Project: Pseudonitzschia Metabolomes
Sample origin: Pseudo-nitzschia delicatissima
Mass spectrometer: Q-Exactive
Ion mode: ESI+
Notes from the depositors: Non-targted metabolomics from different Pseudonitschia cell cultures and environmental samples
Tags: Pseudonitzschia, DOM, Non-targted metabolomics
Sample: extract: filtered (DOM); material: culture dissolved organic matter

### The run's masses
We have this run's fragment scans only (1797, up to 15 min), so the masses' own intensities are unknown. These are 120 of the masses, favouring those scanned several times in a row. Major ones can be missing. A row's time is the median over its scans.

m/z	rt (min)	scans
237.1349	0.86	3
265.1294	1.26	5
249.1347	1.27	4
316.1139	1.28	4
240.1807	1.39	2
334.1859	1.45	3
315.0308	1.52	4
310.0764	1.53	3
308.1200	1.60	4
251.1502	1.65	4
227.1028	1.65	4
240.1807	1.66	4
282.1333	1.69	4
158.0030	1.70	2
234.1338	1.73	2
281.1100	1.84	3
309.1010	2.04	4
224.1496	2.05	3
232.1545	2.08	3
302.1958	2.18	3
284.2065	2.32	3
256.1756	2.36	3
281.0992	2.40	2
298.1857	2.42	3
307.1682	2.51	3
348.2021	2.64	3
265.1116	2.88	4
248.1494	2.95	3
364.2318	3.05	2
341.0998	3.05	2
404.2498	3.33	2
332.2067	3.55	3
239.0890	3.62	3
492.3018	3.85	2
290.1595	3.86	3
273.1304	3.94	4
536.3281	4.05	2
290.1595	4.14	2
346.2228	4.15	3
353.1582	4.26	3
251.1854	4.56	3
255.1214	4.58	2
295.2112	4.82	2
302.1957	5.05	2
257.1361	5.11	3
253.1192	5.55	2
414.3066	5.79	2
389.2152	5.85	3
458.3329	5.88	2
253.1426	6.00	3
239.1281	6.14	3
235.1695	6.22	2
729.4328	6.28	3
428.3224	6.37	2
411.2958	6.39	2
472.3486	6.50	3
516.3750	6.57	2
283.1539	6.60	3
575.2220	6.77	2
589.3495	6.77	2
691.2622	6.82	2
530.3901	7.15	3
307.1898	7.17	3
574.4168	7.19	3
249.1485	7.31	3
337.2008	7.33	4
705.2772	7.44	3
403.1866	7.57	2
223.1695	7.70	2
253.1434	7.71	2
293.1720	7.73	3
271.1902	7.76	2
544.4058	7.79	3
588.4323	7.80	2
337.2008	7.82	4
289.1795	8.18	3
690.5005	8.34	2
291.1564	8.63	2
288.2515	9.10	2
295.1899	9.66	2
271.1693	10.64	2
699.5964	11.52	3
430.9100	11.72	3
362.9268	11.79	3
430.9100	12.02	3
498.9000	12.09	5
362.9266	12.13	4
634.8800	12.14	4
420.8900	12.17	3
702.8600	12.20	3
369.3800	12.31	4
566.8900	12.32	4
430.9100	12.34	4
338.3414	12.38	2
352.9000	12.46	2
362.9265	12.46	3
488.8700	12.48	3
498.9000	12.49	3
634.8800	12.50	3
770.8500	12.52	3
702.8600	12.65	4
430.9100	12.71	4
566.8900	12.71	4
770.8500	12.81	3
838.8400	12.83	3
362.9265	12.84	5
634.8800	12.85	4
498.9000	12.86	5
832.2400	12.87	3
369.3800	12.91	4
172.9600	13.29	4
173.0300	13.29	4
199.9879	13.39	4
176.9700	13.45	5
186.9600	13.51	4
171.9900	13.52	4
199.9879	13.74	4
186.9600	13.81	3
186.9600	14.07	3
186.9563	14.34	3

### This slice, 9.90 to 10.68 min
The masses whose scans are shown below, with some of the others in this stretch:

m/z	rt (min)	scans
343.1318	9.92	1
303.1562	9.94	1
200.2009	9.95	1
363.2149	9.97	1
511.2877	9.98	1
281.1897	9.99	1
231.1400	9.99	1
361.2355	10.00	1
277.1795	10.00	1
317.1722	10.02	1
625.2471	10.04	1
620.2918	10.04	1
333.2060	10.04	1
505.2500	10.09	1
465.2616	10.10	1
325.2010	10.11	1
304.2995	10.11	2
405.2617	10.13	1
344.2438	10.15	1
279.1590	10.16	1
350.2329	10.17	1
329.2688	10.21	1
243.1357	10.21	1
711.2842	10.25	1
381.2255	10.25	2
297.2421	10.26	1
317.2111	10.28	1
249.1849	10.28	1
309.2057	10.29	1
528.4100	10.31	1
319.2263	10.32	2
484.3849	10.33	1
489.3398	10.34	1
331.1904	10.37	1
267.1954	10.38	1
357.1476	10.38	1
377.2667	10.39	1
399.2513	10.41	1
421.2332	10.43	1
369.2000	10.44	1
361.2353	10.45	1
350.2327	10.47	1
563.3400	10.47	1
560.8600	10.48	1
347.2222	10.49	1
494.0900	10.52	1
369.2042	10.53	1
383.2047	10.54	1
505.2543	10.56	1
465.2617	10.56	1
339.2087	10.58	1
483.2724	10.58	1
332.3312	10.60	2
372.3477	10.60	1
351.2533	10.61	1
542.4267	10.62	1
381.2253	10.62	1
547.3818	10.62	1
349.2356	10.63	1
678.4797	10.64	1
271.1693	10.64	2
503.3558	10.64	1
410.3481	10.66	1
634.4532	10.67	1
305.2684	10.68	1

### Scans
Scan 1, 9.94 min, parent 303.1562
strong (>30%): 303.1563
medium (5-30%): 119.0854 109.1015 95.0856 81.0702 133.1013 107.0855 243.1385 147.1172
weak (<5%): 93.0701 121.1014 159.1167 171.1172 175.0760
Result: Best ion formula, uncertain: C16H24NaO4+.
Peak assignments:
- 303.1563: precursor
- 243.1385: C16H19O2+
- 175.0760: C11H11O2+
- 171.1172: C13H15+
- 159.1167: C12H15+
- 147.1172: C11H15+
- 133.1013: C10H13+
- 121.1014: C9H13+
- 119.0854: C9H11+
- 109.1015: C8H13+
- 107.0855: C8H11+
- 95.0856: C7H11+
- 93.0701: C7H9+
- 81.0702: C6H9+

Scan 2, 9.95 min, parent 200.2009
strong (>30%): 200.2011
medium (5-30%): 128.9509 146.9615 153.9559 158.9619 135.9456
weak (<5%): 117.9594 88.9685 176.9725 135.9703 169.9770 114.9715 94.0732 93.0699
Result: Best ion formula, uncertain: C12H26NO+.

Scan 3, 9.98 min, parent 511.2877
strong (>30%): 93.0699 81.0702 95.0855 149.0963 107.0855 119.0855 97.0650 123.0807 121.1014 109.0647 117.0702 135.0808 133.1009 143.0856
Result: Low-mass fragments fit 149.0963 C10H13O+, 143.0856 C11H11+, 135.0808 C9H11O+, 133.1009 C10H13+, 123.0807 C8H11O+, 121.1014 C9H13+, 119.0855 C9H11+, 117.0702 C9H9+, 109.0647 C7H9O+, 107.0855 C8H11+, 97.0650 C6H9O+, 95.0855 C7H11+, 93.0699 C7H9+, 81.0702 C6H9+. Candidate ion formulas, none certain: C31H43O4S+, score 0.20. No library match.

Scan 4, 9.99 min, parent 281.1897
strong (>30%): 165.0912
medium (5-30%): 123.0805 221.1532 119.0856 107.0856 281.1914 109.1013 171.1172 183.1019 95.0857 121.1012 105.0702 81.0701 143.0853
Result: Composition C20H25O+; not identified further.
Peak assignments:
- 281.1914: precursor
- 171.1172: C13H15+
- 143.0853: C11H11+
- 123.0805: C8H11O+
- 121.1012: C9H13+
- 119.0856: C9H11+
- 109.1013: C8H13+
- 107.0856: C8H11+
- 105.0702: C8H9+
- 95.0857: C7H11+
- 81.0701: C6H9+

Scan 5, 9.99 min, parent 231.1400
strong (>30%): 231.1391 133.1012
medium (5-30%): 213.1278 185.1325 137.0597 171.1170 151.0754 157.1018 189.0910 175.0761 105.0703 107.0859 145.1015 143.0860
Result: Low-mass fragments fit 171.1170 C13H15+, 157.1018 C12H13+, 145.1015 C11H13+, 143.0860 C11H11+, 133.1012 C10H13+, 107.0859 C8H11+, 105.0703 C8H9+. No confident formula. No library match.

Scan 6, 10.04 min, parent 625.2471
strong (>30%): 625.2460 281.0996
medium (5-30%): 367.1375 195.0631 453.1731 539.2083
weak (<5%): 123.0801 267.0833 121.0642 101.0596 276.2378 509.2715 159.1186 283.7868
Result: [M+Na]+ of C28H42O14; best candidate, uncertain: CC1CC(=O)OC(C)CC(=O)OC(C)CC(=O)OC(C)CC(=O)OC(C)CC(=O)OC(C)CC(=O)OC(C)CC(=O)O1.
Peak assignments:
- 625.2460: precursor
- 509.2715: C25H42NaO9+
- 453.1731: C20H30NaO10+
- 367.1375: C16H24NaO8+
- 281.0996: C12H18NaO6+
- 267.0833: C11H16NaO6+
- 195.0631: C8H12NaO4+
- 123.0801: C8H11O+
- 121.0642: C8H9O+
- 101.0596: C5H9O2+
Ranked candidates for C28H42O14 [M+Na]+:
- CC1CC(=O)OC(C)CC(=O)OC(C)CC(=O)OC(C)CC(=O)OC(C)CC(=O)OC(C)CC(=O)OC(C)CC(=O)O1, p=57%
- CCC1OC(=O)C(CC)OC(=O)C(CC)OC(=O)C(CC)OC(=O)C(CC)OC(=O)C(CC)OC(=O)C(CC)OC1=O, p=6%
- other, p=37%

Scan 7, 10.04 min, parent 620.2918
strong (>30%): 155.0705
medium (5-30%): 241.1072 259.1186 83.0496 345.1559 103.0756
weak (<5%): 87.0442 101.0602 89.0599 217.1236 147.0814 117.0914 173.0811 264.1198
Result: Comes out with scan 6, and together they fit one molecule, C28H42O14, as [M+Na]+ there and [M+NH4]+ here. So this ion is probably C28H46NO14+.
Peak assignments:
- 345.1559: C16H25O8+
- 259.1186: C12H19O6+
- 241.1072: C12H17O5+
- 217.1236: C14H17O2+
- 155.0705: C8H11O3+
- 103.0756: C5H11O2+
- 101.0602: C5H9O2+
- 89.0599: C4H9O2+
- 87.0442: C4H7O2+
- 83.0496: C5H7O+
Ranked candidates for C28H42O14 [M+NH4]+:
- CC1CC(=O)OC(C)CC(=O)OC(C)CC(=O)OC(C)CC(=O)OC(C)CC(=O)OC(C)CC(=O)OC(C)CC(=O)O1, p=46%
- CCC1OC(=O)C(CC)OC(=O)C(CC)OC(=O)C(CC)OC(=O)C(CC)OC(=O)C(CC)OC(=O)C(CC)OC1=O, p=13%
- other, p=41%

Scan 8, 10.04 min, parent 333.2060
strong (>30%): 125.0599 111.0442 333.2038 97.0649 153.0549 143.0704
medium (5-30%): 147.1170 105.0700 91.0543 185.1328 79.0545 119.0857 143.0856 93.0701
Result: Ion C20H29O4+, likely [M+H]+ of C20H28O4; structure open.
Peak assignments:
- 333.2038: precursor
- 185.1328: C14H17+
- 153.0549: C8H9O3+
- 147.1170: C11H15+
- 143.0856: C11H11+
- 143.0704: C7H11O3+
- 125.0599: C7H9O2+
- 119.0857: C9H11+
- 111.0442: C6H7O2+
- 105.0700: C8H9+
- 97.0649: C6H9O+
- 93.0701: C7H9+
- 91.0543: C7H7+
- 79.0545: C6H7+

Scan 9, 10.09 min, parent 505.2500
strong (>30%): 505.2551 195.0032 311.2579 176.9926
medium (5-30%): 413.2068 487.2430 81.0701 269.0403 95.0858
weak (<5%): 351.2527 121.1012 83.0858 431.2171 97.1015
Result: Low-mass fragments fit 121.1012 C9H13+, 95.0858 C7H11+, 83.0858 C6H11+, 81.0701 C6H9+. No confident formula. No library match.

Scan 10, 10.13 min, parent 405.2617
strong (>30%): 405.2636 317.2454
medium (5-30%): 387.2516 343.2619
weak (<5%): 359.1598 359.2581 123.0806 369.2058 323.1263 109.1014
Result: Ion C22H38NaO5+, likely [M+Na]+ of C22H38O5; structure open.
Peak assignments:
- 405.2636: precursor
- 387.2516: C22H36NaO4+ (H2O lost)
- 343.2619: C21H36NaO2+ (CH2O3 lost)
- 317.2454: C19H34NaO2+ (C3H4O3 lost)
- 123.0806: C8H11O+

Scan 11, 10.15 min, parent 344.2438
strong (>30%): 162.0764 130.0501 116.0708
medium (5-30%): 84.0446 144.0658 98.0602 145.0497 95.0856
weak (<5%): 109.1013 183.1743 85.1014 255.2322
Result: Ion C18H34NO5+, likely [M+H]+ of C18H33NO5; structure open. Class: Carboxylic acids and derivatives.
Peak assignments:
- 162.0764: C6H12NO4+
- 145.0497: C6H9O4+
- 144.0658: C6H10NO3+
- 130.0501: C5H8NO3+
- 116.0708: C5H10NO2+
- 109.1013: C8H13+
- 98.0602: C5H8NO+
- 95.0856: C7H11+
- 84.0446: C4H6NO+

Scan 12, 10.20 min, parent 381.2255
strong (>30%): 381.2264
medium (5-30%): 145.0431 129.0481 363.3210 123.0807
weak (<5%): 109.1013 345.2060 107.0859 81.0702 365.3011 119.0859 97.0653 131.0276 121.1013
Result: Low-mass fragments fit 123.0807 C8H11O+, 121.1013 C9H13+, 119.0859 C9H11+, 109.1013 C8H13+, 107.0859 C8H11+, 97.0653 C6H9O+, 81.0702 C6H9+. No confident formula. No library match.

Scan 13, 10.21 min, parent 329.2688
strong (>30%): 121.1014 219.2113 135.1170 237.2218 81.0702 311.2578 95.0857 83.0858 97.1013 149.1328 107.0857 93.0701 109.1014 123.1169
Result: Ion C19H37O4+, likely [M+H]+ of C19H36O4; structure open. Class: Glycerolipids.
Peak assignments:
- 311.2578: C19H35O3+ (H2O lost)
- 237.2218: C16H29O+ (C3H8O3 lost)
- 219.2113: C16H27+
- 149.1328: C11H17+
- 135.1170: C10H15+
- 123.1169: C9H15+
- 121.1014: C9H13+
- 109.1014: C8H13+
- 107.0857: C8H11+
- 97.1013: C7H13+
- 95.0857: C7H11+
- 93.0701: C7H9+
- 83.0858: C6H11+
- 81.0702: C6H9+

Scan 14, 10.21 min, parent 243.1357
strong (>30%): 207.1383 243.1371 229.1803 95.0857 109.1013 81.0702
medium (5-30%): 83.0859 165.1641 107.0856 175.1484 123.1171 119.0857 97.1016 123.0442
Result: Composition C14H20NaO2+; not identified further. Another ion of the same compound would help confirm this.
Peak assignments:
- 243.1371: precursor
- 207.1383: C13H19O2+ (CHNa lost)
- 175.1484: C13H19+ (CHNaO2 lost)
- 123.1171: C9H15+
- 123.0442: C7H7O2+
- 119.0857: C9H11+
- 109.1013: C8H13+
- 107.0856: C8H11+
- 97.1016: C7H13+
- 95.0857: C7H11+
- 83.0859: C6H11+
- 81.0702: C6H9+

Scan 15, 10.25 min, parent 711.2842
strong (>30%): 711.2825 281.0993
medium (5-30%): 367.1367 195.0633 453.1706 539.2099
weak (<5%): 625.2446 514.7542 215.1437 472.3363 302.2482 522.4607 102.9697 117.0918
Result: Composition C32H48NaO16+; not identified further.
Peak assignments:
- 711.2825: precursor
- 539.2099: C24H36NaO12+
- 367.1367: C16H24NaO8+
- 281.0993: C12H18NaO6+
- 215.1437: C15H19O+
- 195.0633: C8H12NaO4+
- 117.0918: C6H13O2+

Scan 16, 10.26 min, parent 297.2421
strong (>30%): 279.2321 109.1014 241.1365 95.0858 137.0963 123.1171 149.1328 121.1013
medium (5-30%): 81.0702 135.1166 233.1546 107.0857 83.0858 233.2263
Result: Composition C18H33O3+; not identified further.
Peak assignments:
- 279.2321: C18H31O2+ (H2O lost)
- 233.2263: C17H29+ (CH2O2 + H2O lost)
- 149.1328: C11H17+
- 137.0963: C9H13O+
- 135.1166: C10H15+
- 123.1171: C9H15+
- 121.1013: C9H13+
- 109.1014: C8H13+
- 107.0857: C8H11+
- 95.0858: C7H11+
- 83.0858: C6H11+
- 81.0702: C6H9+

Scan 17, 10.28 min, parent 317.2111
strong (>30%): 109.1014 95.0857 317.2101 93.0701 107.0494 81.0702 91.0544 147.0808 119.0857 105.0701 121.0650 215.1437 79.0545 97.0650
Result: Composition C20H29O3+; not identified further.
Peak assignments:
- 317.2101: precursor
- 215.1437: C15H19O+
- 147.0808: C10H11O+
- 121.0650: C8H9O+
- 119.0857: C9H11+
- 109.1014: C8H13+
- 107.0494: C7H7O+
- 105.0701: C8H9+
- 97.0650: C6H9O+
- 95.0857: C7H11+
- 93.0701: C7H9+
- 91.0544: C7H7+
- 81.0702: C6H9+
- 79.0545: C6H7+

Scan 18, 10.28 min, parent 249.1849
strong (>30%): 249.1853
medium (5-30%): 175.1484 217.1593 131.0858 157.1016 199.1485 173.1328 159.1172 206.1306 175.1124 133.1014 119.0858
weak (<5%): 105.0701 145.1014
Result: Composition C16H25O2+; not identified further.
Peak assignments:
- 249.1853: precursor
- 217.1593: C15H21O+ (CH4O lost)
- 206.1306: C13H18O2+•
- 199.1485: C15H19+
- 175.1484: C13H19+ (C3H6O2 lost)
- 175.1124: C12H15O+ (C4H10O lost)
- 173.1328: C13H17+ (C3H8O2 lost)
- 159.1172: C12H15+ (C4H10O2 lost)
- 145.1014: C11H13+
- 133.1014: C10H13+
- 131.0858: C10H11+
- 119.0858: C9H11+
- 105.0701: C8H9+

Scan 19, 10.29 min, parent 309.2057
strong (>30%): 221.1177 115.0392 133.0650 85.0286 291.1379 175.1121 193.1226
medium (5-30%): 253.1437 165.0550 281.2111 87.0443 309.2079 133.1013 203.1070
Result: Composition C18H29O4+; not identified further.
Peak assignments:
- 309.2079: precursor
- 281.2111: C17H29O3+ (CO lost)
- 253.1437: C14H21O4+ (C4H8 lost)
- 221.1177: C13H17O3+ (C5H12O lost)
- 193.1226: C12H17O2+
- 175.1121: C12H15O+
- 165.0550: C9H9O3+
- 133.1013: C10H13+
- 133.0650: C9H9O+
- 115.0392: C5H7O3+
- 87.0443: C4H7O2+
- 85.0286: C4H5O2+

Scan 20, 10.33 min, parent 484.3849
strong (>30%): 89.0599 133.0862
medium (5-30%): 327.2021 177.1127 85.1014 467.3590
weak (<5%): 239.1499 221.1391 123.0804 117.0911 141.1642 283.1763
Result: [M+NH4]+ of C24H50O8; a weak lead is CCCCCCCCCCOCCOCCOCCOCCOCCOCCOCCO or something close to it. Class: Organooxygen compounds.
Peak assignments:
- 467.3590: C24H51O8+ (NH3 lost)
- 327.2021: C14H31O8+
- 239.1499: C10H23O6+
- 177.1127: C8H17O4+
- 133.0862: C6H13O3+
- 89.0599: C4H9O2+
- 85.1014: C6H13+

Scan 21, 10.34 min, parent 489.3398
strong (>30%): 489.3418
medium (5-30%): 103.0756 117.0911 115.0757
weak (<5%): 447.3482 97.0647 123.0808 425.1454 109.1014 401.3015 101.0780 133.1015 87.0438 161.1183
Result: Appears at about the same time as scan 20, and the two masses fit one molecule, C24H50O8, as [M+NH4]+ there and [M+Na]+ here. The ion is then C24H50NaO8+.
Peak assignments:
- 489.3418: precursor
- 161.1183: C8H17O3+
- 133.1015: C10H13+
- 123.0808: C8H11O+
- 117.0911: C6H13O2+
- 115.0757: C6H11O2+
- 109.1014: C8H13+
- 103.0756: C5H11O2+
- 97.0647: C6H9O+
- 87.0438: C4H7O2+

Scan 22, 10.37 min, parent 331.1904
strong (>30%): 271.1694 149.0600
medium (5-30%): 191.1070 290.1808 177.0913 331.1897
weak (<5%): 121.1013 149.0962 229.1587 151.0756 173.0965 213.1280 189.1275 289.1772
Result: Ion C20H27O4+, likely [M+H]+ of C20H26O4; structure open.
Peak assignments:
- 331.1897: precursor
- 271.1694: C18H23O2+ (C2H4O2 lost)
- 229.1587: C16H21O+
- 191.1070: C12H15O2+
- 177.0913: C11H13O2+
- 149.0962: C10H13O+
- 149.0600: C9H9O2+
- 121.1013: C9H13+

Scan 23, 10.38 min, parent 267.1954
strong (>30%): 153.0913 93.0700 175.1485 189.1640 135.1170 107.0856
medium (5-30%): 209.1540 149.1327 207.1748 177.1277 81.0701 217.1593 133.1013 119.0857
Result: Composition C16H27O3+; not identified further.
Peak assignments:
- 217.1593: C15H21O+
- 209.1540: C13H21O2+ (C3H6O lost)
- 207.1748: C14H23O+ (C2H4O2 lost)
- 189.1640: C14H21+ (C2H6O3 lost)
- 177.1277: C12H17O+ (C4H10O2 lost)
- 175.1485: C13H19+ (C3H8O3 lost)
- 153.0913: C9H13O2+
- 149.1327: C11H17+
- 135.1170: C10H15+
- 133.1013: C10H13+
- 119.0857: C9H11+
- 107.0856: C8H11+
- 93.0700: C7H9+
- 81.0701: C6H9+
Ranked candidates for C16H26O3 [M+H]+:
- COC(=O)C=C(C)CCC=C(C)CCC1OC1(C)C, p=16%
- other, p=84%

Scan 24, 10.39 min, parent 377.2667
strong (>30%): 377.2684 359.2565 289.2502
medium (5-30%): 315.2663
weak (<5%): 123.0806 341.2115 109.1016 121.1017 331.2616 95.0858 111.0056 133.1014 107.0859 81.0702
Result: Ion C21H38NaO4+, likely [M+Na]+ of C21H38O4; structure open.
Peak assignments:
- 377.2684: precursor
- 359.2565: C21H36NaO3+ (H2O lost)
- 331.2616: C20H36NaO2+ (CH2O2 lost)
- 315.2663: C20H36NaO+ (CH2O3 lost)
- 289.2502: C18H34NaO+ (C3H4O3 lost)
- 123.0806: C8H11O+
- 121.1017: C9H13+
- 111.0056: C3H4NaO3+
- 109.1016: C8H13+
- 95.0858: C7H11+
Ranked candidates for C21H38O4 [M+Na]+:
- Rioprostil, CCCCC(C)(O)CC=CC1C(O)CC(=O)C1CCCCCCCO, p=12%
- CCCCC(CC)CC(C)=CC1(CC)CC(CC)C(CC(=O)O)OO1, p=6%
- other, p=82%

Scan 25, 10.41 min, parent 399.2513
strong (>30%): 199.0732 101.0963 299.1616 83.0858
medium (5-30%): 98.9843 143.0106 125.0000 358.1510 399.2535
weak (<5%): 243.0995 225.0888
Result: Neutral formula C18H39O7P ([M+H]+); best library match Tri(butoxyethyl)phosphate, SMILES CCCCOCCOP(=O)(OCCOCCCC)OCCOCCCC. Compound class: Organic phosphoric acids and derivatives.
Peak assignments:
- 399.2535: precursor
- 299.1616: C12H28O6P+ (piece *OP(=O)(OCCOCCCC)OCCOCCCC)
- 243.0995: C8H20O6P+
- 225.0888: C8H18O5P+
- 199.0732: C6H16O5P+
- 143.0106: C2H8O5P+
- 125.0000: C2H6O4P+
- 101.0963: C6H13O+ (piece *CCOCCCC)
- 98.9843: H4O4P+
- 83.0858: C6H11+

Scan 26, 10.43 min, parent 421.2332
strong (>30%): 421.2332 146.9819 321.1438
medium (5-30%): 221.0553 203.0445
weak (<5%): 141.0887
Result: Appears at about the same time as scan 25, and the two masses fit one molecule, C18H39O7P, as [M+H]+ there and [M+Na]+ here. So this ion is probably C18H39NaO7P+.
Peak assignments:
- 421.2332: precursor
- 321.1438: C12H27NaO6P+
- 221.0553: C6H15NaO5P+
- 203.0445: C6H13NaO4P+
- 146.9819: C2H5NaO4P+
- 141.0887: C6H14NaO2+
Ranked candidates for C18H39O7P [M+Na]+:
- Tri(butoxyethyl)phosphate, CCCCOCCOP(=O)(OCCOCCCC)OCCOCCCC, p=17%
- other, p=83%

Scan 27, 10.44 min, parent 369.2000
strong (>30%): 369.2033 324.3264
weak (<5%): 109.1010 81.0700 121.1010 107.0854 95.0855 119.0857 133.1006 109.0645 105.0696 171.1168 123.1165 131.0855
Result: Low-mass fragments fit 121.1010 C9H13+, 119.0857 C9H11+, 109.1010 C8H13+, 107.0854 C8H11+, 95.0855 C7H11+, 81.0700 C6H9+. No confident formula. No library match.

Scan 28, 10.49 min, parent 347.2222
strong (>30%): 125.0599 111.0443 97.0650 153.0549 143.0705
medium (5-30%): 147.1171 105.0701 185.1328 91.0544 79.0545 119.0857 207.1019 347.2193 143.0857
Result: Ion C21H31O4+, likely [M+H]+ of C21H30O4; structure open.
Peak assignments:
- 347.2193: precursor
- 207.1019: C12H15O3+
- 185.1328: C14H17+
- 153.0549: C8H9O3+
- 147.1171: C11H15+
- 143.0857: C11H11+
- 143.0705: C7H11O3+
- 125.0599: C7H9O2+
- 119.0857: C9H11+
- 111.0443: C6H7O2+
- 105.0701: C8H9+
- 97.0650: C6H9O+
- 91.0544: C7H7+
- 79.0545: C6H7+

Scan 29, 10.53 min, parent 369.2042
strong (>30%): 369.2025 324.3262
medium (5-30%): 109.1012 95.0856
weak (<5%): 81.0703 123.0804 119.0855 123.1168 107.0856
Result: Elutes with scan 28, and the two masses fit one molecule, C21H30O4, as [M+H]+ there and [M+Na]+ here. So this ion is probably C21H30NaO4+.

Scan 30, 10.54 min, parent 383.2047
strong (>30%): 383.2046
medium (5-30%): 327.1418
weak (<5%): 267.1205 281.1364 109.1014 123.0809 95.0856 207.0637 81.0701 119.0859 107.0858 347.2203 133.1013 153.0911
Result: [M+Na]+ of C18H32O7; best candidate, uncertain: Tributyl citrate, CCCCOC(=O)CC(O)(CC(=O)OCCCC)C(=O)OCCCC.
Peak assignments:
- 383.2046: precursor
- 327.1418: C14H24NaO7+ (C4H8 lost)
- 281.1364: C13H22NaO5+
- 267.1205: C12H20NaO5+
- 207.0637: C9H12NaO4+
- 153.0911: C9H13O2+
- 133.1013: C10H13+
- 123.0809: C8H11O+
- 119.0859: C9H11+
- 109.1014: C8H13+
- 107.0858: C8H11+
- 95.0856: C7H11+
- 81.0701: C6H9+
Ranked candidates for C18H32O7 [M+Na]+:
- Tributyl citrate, CCCCOC(=O)CC(O)(CC(=O)OCCCC)C(=O)OCCCC, p=61%
- other, p=39%

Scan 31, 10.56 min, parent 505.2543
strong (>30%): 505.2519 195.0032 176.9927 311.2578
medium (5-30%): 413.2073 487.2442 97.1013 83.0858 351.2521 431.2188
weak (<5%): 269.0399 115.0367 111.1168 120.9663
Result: [M+Na]+ of LPG 16:1, C22H43O9P.
Peak assignments:
- 505.2519: precursor
- 487.2442: C22H41NaO8P+ (H2O lost)
- 413.2073: C19H35NaO6P+ (C3H8O3 lost)
- 311.2578: C19H35O3+
- 195.0032: C3H9NaO6P+
- 176.9927: C3H7NaO5P+
- 97.1013: C7H13+
- 83.0858: C6H11+

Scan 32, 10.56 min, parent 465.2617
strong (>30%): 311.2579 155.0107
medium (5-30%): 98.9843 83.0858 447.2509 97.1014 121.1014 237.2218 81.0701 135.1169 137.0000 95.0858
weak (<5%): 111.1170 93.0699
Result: Best ion formula, uncertain: C22H42O8P+. Class: Glycerophospholipids.
Peak assignments:
- 447.2509: C22H40O7P+ (H2O lost)
- 311.2579: C19H35O3+
- 237.2218: C16H29O+
- 155.0107: C3H8O5P+
- 137.0000: C3H6O4P+
- 135.1169: C10H15+
- 121.1014: C9H13+
- 111.1170: C8H15+
- 98.9843: H4O4P+
- 97.1014: C7H13+
- 95.0858: C7H11+
- 83.0858: C6H11+
- 81.0701: C6H9+

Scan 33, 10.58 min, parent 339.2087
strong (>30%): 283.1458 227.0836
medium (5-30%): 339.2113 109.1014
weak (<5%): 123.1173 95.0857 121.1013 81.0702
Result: Precursor loses C4H8 to 283.1458. Low-mass fragments fit 109.1014 C8H13+. Candidate ion formulas, none certain: C19H32O3P+, score 0.29; C20H32ClO2+, score 0.17. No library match.

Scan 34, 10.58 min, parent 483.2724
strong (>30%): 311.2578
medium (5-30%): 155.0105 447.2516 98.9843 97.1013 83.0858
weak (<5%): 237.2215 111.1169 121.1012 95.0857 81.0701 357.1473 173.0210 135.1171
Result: Appears at about the same time as scan 31, and together they fit one molecule, C22H43O9P, as [M+Na]+ there and [M+H]+ here. The ion is then C22H44O9P+.
Peak assignments:
- 447.2516: C22H40O7P+ (2 H2O lost)
- 311.2578: C19H35O3+
- 155.0105: C3H8O5P+
- 98.9843: H4O4P+
- 97.1013: C7H13+
- 83.0858: C6H11+

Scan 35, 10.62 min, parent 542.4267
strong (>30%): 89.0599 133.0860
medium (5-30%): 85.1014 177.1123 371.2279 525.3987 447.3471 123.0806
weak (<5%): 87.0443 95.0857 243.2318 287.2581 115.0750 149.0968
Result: [M+NH4]+ of C27H56O9; a weak lead is CCCCCCCCCCCOCCOCCOCCOCCOCCOCCOCCOCCO or something close to it. Class: Organooxygen compounds.
Peak assignments:
- 525.3987: C27H57O9+ (NH3 lost)
- 371.2279: C16H35O9+
- 243.2318: C15H31O2+
- 177.1123: C8H17O4+
- 133.0860: C6H13O3+
- 123.0806: C8H11O+
- 95.0857: C7H11+
- 89.0599: C4H9O2+
- 87.0443: C4H7O2+
- 85.1014: C6H13+

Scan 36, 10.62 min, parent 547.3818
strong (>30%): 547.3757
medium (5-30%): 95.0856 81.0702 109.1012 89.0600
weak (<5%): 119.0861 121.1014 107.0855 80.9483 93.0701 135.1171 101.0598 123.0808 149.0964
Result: Comes out with scan 35, and together they fit one molecule, C27H56O9, as [M+NH4]+ there and [M+Na]+ here. Without that clue: Low-mass fragments fit 149.0964 C10H13O+, 135.1171 C10H15+, 123.0808 C8H11O+, 121.1014 C9H13+, 119.0861 C9H11+, 109.1012 C8H13+, 107.0855 C8H11+, 101.0598 C5H9O2+, 95.0856 C7H11+, 93.0701 C7H9+, 89.0600 C4H9O2+, 81.0702 C6H9+. Possible markers: 89.0600 (polyethylene glycol unit). No confident formula. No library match.

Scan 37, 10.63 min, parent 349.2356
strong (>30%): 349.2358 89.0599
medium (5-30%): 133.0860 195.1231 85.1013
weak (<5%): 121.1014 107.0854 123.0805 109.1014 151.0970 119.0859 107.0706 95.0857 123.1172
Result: Best ion formula, uncertain: C19H34NaO4+.
Peak assignments:
- 349.2358: precursor
- 151.0970: C6H15O4+
- 123.1172: C9H15+
- 123.0805: C8H11O+
- 121.1014: C9H13+
- 119.0859: C9H11+
- 109.1014: C8H13+
- 107.0854: C8H11+
- 107.0706: C4H11O3+
- 95.0857: C7H11+
- 85.1013: C6H13+

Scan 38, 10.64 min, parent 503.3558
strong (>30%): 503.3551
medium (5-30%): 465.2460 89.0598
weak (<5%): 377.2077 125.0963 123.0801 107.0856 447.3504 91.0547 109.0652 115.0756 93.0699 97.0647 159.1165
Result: Ion C25H52NaO8+, likely [M+Na]+ of C25H52O8; structure open. Another ion of the same compound would help confirm this.
Peak assignments:
- 503.3551: precursor
- 159.1165: C12H15+
- 125.0963: C8H13O+
- 123.0801: C8H11O+
- 115.0756: C6H11O2+
- 109.0652: C7H9O+
- 107.0856: C8H11+
- 97.0647: C6H9O+
- 93.0699: C7H9+
- 91.0547: C7H7+
- 89.0598: C4H9O2+

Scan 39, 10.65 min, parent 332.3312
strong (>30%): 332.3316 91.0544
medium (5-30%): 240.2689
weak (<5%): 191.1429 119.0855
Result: [M]+ of C23H42N: Benzyl-dimethyl-tetradecylammonium, CCCCCCCCCCCCCC[N+](C)(C)Cc1ccccc1, or an isomer much like it. Class: Benzene and substituted derivatives.
Peak assignments:
- 332.3316: precursor
- 240.2689: C16H34N+ (C7H8 lost)
- 91.0544: C7H7+

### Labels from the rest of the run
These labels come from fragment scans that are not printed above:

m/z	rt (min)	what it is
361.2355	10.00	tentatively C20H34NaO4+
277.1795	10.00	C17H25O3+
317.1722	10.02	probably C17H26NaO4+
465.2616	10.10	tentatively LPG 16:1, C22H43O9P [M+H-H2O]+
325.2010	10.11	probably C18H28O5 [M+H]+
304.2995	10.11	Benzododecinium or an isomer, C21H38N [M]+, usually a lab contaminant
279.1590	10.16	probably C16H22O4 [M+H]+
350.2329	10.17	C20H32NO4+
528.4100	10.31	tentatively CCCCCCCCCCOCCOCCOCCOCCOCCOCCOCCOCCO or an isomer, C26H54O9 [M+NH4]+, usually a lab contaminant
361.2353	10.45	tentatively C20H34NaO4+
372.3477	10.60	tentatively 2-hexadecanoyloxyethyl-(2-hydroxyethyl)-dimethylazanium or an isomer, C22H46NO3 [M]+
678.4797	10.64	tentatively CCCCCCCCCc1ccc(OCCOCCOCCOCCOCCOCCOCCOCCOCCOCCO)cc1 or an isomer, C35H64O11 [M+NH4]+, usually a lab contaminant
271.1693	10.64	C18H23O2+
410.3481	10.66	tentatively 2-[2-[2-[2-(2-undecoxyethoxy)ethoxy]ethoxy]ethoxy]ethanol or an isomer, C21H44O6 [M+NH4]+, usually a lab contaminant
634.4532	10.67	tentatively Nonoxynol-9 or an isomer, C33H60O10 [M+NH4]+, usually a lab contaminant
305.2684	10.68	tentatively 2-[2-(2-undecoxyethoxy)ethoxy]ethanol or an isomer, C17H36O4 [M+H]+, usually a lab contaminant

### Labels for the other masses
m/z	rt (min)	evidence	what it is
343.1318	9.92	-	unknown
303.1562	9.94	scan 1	tentatively C16H24NaO4+
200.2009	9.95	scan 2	tentatively C12H26NO+
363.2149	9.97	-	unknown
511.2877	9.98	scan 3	unknown
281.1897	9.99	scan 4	C20H25O+
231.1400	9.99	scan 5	unknown
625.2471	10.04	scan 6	tentatively CC1CC(=O)OC(C)CC(=O)OC(C)CC(=O)OC(C)CC(=O)OC(C)CC(=O)OC(C)CC(=O)OC(C)CC(=O)O1, C28H42O14 [M+Na]+, usually a lab contaminant
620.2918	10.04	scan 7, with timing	probably [M+NH4]+ of the molecule that gives 625.2471 (C28H42O14), usually a lab contaminant
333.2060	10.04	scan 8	probably C20H28O4 [M+H]+
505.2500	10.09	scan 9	unknown
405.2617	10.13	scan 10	probably C22H38O5 [M+Na]+
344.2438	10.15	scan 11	probably C18H33NO5 [M+H]+
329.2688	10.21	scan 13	probably C19H36O4 [M+H]+
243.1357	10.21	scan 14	probably C14H20NaO2+
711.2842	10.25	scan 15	C32H48NaO16+
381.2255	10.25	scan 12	unknown
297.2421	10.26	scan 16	C18H33O3+
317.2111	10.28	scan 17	C20H29O3+
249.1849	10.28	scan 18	C16H25O2+
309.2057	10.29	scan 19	C18H29O4+
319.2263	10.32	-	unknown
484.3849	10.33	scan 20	tentatively CCCCCCCCCCOCCOCCOCCOCCOCCOCCOCCO or an isomer, C24H50O8 [M+NH4]+, usually a lab contaminant
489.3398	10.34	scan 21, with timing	probably [M+Na]+ of the molecule that gives 484.3849 (tentatively CCCCCCCCCCOCCOCCOCCOCCOCCOCCOCCO or an isomer), usually a lab contaminant
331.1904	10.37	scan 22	probably C20H26O4 [M+H]+
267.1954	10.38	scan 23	C16H27O3+
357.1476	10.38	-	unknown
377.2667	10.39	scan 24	probably C21H38O4 [M+Na]+
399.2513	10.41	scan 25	putatively Tri(butoxyethyl)phosphate, C18H39O7P [M+H]+, usually a lab contaminant
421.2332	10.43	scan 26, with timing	probably [M+Na]+ of the molecule that gives 399.2513 (putatively Tri(butoxyethyl)phosphate), usually a lab contaminant
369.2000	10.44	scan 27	unknown
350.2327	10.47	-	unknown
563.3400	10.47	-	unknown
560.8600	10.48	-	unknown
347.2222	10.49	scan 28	probably C21H30O4 [M+H]+
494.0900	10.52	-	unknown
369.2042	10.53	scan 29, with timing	probably [M+Na]+ of the molecule that gives 347.2222 (C21H30O4)
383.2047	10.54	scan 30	tentatively Tributyl citrate, C18H32O7 [M+Na]+, usually a lab contaminant
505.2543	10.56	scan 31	LPG 16:1, C22H43O9P [M+Na]+
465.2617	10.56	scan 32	tentatively C22H42O8P+
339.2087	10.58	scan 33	unknown
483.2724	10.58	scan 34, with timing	probably [M+H]+ of the molecule that gives 505.2543 (LPG 16:1)
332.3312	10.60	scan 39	Benzyl-dimethyl-tetradecylammonium or an isomer, C23H42N [M]+, usually a lab contaminant
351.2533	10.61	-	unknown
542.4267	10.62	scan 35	tentatively CCCCCCCCCCCOCCOCCOCCOCCOCCOCCOCCOCCO or an isomer, C27H56O9 [M+NH4]+, usually a lab contaminant
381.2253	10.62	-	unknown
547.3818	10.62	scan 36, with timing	probably [M+Na]+ of the molecule that gives 542.4267 (tentatively CCCCCCCCCCCOCCOCCOCCOCCOCCOCCOCCOCCO or an isomer), usually a lab contaminant
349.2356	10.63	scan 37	tentatively C19H34NaO4+
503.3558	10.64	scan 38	probably C25H52O8 [M+Na]+

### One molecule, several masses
- At 10.04 min, 2 masses probably come from one molecule, tentatively CC1CC(=O)OC(C)CC(=O)OC(C)CC(=O)OC(C)CC(=O)OC(C)CC(=O)OC(C)CC(=O)OC(C)CC(=O)O1 (C28H42O14), usually a lab contaminant: 625.2471 [M+Na]+ and 620.2918 [M+NH4]+.
- At 10.33 min, 2 masses probably come from one molecule, tentatively CCCCCCCCCCOCCOCCOCCOCCOCCOCCOCCO or an isomer (C24H50O8), usually a lab contaminant: 484.3849 [M+NH4]+ and 489.3398 [M+Na]+.
- At 10.41 min, 2 masses probably come from one molecule, putatively Tri(butoxyethyl)phosphate (C18H39O7P), usually a lab contaminant: 399.2513 [M+H]+ and 421.2332 [M+Na]+.
- At 10.49 min, 2 masses probably come from one molecule, C21H30O4: 347.2222 [M+H]+ and 369.2042 [M+Na]+.
- At 10.56 min, 2 masses probably come from one molecule, LPG 16:1 (C22H43O9P): 505.2543 [M+Na]+ and 483.2724 [M+H]+.
- At 10.62 min, 2 masses probably come from one molecule, tentatively CCCCCCCCCCCOCCOCCOCCOCCOCCOCCOCCOCCO or an isomer (C27H56O9), usually a lab contaminant: 542.4267 [M+NH4]+ and 547.3818 [M+Na]+.